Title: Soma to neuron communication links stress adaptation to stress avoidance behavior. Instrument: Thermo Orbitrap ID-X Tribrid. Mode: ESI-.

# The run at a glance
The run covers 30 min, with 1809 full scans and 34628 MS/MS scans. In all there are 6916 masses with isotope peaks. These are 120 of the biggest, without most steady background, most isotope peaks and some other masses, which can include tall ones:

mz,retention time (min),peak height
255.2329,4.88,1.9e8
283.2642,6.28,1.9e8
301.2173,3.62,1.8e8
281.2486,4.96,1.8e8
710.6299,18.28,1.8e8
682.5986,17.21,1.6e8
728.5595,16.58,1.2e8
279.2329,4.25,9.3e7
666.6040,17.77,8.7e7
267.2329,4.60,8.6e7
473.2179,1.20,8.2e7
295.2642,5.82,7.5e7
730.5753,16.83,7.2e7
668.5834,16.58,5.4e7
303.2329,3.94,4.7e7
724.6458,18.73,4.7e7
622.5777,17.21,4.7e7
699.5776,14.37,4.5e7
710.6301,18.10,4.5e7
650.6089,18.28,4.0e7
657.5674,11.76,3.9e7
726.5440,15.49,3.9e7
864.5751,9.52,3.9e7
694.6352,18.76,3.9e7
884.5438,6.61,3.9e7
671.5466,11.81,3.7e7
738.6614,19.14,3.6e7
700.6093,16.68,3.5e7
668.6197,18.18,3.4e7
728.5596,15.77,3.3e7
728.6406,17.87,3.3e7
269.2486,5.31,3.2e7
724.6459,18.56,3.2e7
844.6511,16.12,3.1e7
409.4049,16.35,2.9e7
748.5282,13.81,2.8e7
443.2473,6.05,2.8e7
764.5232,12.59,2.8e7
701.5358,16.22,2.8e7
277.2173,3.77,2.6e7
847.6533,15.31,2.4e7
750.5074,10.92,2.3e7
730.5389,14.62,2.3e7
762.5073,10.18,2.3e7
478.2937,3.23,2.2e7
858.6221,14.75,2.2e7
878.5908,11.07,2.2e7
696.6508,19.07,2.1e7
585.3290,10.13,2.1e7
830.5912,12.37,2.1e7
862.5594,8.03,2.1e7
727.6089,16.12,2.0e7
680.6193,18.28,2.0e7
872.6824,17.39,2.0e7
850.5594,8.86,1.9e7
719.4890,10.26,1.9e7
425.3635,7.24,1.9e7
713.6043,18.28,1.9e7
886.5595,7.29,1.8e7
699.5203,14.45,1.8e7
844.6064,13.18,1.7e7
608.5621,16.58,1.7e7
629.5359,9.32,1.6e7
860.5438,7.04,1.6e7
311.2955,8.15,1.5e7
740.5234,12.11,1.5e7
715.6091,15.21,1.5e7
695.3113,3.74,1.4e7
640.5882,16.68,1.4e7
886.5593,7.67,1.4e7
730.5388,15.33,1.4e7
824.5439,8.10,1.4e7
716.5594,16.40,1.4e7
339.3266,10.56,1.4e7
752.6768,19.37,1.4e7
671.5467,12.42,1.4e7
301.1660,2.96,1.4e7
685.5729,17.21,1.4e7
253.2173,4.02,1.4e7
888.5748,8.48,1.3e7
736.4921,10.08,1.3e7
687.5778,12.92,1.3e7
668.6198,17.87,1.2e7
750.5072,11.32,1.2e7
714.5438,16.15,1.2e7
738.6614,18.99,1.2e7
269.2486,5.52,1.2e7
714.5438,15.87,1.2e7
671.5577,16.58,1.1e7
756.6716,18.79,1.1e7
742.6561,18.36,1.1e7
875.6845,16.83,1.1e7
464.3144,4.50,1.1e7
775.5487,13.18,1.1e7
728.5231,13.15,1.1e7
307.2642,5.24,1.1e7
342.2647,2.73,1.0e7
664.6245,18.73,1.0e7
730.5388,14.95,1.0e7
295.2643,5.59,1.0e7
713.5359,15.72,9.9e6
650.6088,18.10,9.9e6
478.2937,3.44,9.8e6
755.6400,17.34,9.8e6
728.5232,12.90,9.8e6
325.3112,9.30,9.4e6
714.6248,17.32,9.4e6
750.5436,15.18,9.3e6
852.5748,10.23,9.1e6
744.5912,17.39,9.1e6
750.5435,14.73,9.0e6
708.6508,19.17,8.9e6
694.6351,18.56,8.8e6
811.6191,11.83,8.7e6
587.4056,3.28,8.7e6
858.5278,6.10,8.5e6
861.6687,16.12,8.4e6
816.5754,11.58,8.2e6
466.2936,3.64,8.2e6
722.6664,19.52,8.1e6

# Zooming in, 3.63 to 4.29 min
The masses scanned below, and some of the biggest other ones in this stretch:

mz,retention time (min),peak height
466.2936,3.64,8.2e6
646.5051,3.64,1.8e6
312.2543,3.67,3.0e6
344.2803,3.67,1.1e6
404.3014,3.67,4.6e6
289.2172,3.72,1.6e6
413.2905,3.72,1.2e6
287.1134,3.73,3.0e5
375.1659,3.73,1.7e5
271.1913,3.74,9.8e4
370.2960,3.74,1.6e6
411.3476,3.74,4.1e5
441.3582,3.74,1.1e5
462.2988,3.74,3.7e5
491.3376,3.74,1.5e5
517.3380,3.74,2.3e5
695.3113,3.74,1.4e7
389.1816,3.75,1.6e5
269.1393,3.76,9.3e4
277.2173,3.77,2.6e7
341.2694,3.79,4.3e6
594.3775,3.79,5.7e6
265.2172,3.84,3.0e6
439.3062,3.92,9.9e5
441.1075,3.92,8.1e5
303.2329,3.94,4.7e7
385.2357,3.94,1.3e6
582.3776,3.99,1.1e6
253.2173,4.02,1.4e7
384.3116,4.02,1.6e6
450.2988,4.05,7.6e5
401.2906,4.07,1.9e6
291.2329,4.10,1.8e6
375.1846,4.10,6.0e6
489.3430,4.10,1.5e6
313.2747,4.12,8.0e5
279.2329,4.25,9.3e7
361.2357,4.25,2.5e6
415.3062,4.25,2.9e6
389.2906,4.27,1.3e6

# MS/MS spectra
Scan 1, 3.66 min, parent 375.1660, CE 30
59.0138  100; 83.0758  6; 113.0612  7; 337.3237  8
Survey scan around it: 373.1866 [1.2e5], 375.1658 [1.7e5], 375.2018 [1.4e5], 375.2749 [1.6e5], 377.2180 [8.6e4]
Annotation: The ion is C17H27O9-. (p = 0.95).
Peak formulas, by exact mass:
59.0138 = C2H3O2-
113.0612 = C6H9O2-

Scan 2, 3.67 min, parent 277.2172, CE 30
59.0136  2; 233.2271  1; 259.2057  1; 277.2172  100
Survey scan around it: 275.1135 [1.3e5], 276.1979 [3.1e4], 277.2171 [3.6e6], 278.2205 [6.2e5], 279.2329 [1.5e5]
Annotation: Likely formula C18H30O2 ([M-H]-, ion C18H29O2-). (p = 1.00). Likely class: Fatty Acyls.
Peak formulas, by exact mass:
59.0136 = C2H3O2-
233.2271 = C17H29-
277.2172 = C18H29O2- precursor

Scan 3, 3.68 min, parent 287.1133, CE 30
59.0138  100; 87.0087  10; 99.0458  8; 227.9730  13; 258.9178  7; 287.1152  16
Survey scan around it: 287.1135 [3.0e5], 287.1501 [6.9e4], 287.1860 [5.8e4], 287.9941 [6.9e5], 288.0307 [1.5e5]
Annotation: Best ion formula, uncertain: C13H19O7-. (p = 0.56).
Peak formulas, by exact mass:
59.0138 = C2H3O2-
87.0087 = C3H3O3-
99.0458 = C5H7O2-
287.1152 = C13H19O7- precursor

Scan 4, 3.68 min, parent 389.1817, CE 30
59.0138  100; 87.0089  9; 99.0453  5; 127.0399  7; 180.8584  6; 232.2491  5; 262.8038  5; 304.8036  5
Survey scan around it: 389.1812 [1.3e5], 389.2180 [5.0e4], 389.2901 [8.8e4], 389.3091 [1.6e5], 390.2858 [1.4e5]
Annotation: The ion is C18H29O9-. (p = 0.98).
Peak formulas, by exact mass:
59.0138 = C2H3O2-
87.0089 = C3H3O3-
99.0453 = C5H7O2-
127.0399 = C6H7O3-

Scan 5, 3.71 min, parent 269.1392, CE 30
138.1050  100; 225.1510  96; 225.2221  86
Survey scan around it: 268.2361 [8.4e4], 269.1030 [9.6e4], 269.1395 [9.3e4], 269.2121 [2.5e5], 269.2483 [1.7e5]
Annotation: Best ion formula, uncertain: C14H21O5-. The spectrum may be mixed.

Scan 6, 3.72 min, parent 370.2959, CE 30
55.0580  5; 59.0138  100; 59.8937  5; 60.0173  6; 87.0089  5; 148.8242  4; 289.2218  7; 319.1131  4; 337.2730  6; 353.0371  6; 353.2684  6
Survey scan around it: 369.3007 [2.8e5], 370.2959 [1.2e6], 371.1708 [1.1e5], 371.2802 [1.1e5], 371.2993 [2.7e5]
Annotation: The ion is C21H40NO4-. This scan alone may not settle the call. (p = 0.98).
Peak formulas, by exact mass:
59.0138 = C2H3O2-
87.0089 = C3H3O3-

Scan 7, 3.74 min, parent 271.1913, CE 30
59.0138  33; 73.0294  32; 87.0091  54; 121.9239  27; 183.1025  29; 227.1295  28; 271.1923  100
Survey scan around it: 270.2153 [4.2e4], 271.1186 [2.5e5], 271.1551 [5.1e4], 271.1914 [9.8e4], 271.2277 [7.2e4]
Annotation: The ion is C15H27O4-. (p = 1.00).
Peak formulas, by exact mass:
59.0138 = C2H3O2-
73.0294 = C3H5O2-
87.0091 = C3H3O3-
183.1025 = C10H15O3-
227.1295 = C12H19O4-
271.1923 = C15H27O4- precursor

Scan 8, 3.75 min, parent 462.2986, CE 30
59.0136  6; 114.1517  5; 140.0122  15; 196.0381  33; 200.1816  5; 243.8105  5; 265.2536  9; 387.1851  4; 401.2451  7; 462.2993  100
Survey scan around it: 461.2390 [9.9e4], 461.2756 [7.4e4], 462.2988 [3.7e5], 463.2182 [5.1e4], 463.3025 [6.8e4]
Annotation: The ion is C23H45NO6P-. (p = 0.99). Likely class: Glycerophospholipids.
Peak formulas, by exact mass:
59.0136 = C2H3O2-
140.0122 = C2H7NO4P-
196.0381 = C5H11NO5P-
265.2536 = C18H33O-
462.2993 = C23H45NO6P- precursor

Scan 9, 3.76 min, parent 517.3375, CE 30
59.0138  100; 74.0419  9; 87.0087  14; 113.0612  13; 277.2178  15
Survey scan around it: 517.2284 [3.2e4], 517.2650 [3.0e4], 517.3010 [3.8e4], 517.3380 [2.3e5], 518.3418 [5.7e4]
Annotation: Level 4: C27H49O9-.
Peak formulas, by exact mass:
59.0138 = C2H3O2-
87.0087 = C3H3O3-
113.0612 = C6H9O2-
277.2178 = C18H29O2-

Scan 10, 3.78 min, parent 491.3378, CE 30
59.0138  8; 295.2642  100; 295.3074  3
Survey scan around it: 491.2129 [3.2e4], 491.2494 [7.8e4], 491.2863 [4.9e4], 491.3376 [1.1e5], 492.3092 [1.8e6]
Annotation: Best ion formula, uncertain: C29H47O6-. Another ion of the same compound would help confirm this. (p = 0.75) The spectrum may be mixed.
Peak formulas, by exact mass:
59.0138 = C2H3O2-
295.2642 = C19H35O2-

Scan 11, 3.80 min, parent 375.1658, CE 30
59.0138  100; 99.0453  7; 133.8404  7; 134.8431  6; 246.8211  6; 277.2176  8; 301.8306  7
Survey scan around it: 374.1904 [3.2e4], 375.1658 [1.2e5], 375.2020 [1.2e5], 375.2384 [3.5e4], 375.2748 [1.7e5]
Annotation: Best ion formula, uncertain: C17H27O9-. (p = 0.52) The spectrum may be mixed.
Peak formulas, by exact mass:
59.0138 = C2H3O2-
99.0453 = C5H7O2-

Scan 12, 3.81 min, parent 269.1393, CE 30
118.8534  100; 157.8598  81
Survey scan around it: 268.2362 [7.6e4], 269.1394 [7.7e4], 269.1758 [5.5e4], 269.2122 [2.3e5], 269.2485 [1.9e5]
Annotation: Best ion formula, uncertain: C14H21O5-. This scan alone may not settle the call. The spectrum may be mixed.

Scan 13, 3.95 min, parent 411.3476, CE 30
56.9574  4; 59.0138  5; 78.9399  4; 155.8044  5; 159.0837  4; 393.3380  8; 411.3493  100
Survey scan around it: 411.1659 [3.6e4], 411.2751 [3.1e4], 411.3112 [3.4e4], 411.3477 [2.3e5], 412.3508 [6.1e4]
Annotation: The ion is C25H47O4-.

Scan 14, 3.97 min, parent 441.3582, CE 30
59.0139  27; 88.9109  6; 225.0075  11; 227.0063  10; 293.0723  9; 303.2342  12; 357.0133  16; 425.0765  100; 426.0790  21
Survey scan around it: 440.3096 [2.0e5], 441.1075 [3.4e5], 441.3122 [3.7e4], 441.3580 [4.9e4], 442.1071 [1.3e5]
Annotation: Best ion formula, uncertain: C26H49O5-. Another ion of the same compound would help confirm this. Much of the strong signal is not assigned to this ion. The spectrum may be mixed.

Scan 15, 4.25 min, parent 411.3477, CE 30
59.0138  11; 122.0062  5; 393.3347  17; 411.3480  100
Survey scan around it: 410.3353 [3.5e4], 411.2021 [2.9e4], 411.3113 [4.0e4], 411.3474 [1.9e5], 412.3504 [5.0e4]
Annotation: The ion is C25H47O4-.

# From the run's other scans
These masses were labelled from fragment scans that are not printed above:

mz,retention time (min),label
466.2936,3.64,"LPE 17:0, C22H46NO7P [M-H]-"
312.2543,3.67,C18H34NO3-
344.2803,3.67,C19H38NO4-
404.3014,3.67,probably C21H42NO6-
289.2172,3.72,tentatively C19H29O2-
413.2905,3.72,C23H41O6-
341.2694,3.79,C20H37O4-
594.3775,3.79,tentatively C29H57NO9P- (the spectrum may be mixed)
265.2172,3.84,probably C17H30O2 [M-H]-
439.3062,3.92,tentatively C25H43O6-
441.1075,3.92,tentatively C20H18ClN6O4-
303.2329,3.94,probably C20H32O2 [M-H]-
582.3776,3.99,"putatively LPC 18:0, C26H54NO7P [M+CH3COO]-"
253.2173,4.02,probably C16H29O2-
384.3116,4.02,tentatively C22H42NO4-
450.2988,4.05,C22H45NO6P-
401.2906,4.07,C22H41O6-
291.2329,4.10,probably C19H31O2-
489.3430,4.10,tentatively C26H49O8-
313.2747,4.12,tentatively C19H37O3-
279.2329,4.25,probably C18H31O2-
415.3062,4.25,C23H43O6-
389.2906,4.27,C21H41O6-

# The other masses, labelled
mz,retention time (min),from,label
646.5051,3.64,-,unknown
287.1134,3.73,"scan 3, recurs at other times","tentatively C13H19O7- (perhaps background, or a peak's tail)"
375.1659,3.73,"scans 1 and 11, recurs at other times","C17H27O9- (perhaps background, or a peak's tail)"
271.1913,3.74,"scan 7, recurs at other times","C15H27O4- (perhaps background, or a peak's tail)"
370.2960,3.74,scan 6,probably C21H40NO4-
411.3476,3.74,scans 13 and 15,probably C25H47O4-
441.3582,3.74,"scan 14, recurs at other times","tentatively C26H49O5- (the spectrum may be mixed) (perhaps background, or a peak's tail)"
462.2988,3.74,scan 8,C23H45NO6P-
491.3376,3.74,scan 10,tentatively C29H47O6- (the spectrum may be mixed)
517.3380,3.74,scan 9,C27H49O9-
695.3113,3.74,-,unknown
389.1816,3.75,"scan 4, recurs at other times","C18H29O9- (perhaps background, or a peak's tail)"
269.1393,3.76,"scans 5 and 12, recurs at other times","tentatively C14H21O5- (the spectrum may be mixed) (perhaps background, or a peak's tail)"
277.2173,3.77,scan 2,probably C18H30O2 [M-H]-
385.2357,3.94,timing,probably [M-H+CH3COONa]- of the molecule that gives 303.2329 (C20H32O2)
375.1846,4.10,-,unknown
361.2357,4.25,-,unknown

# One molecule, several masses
- At 3.94 min, 2 masses probably come from one molecule, C20H32O2: 303.2329 [M-H]- and 385.2357 [M-H+CH3COONa]-.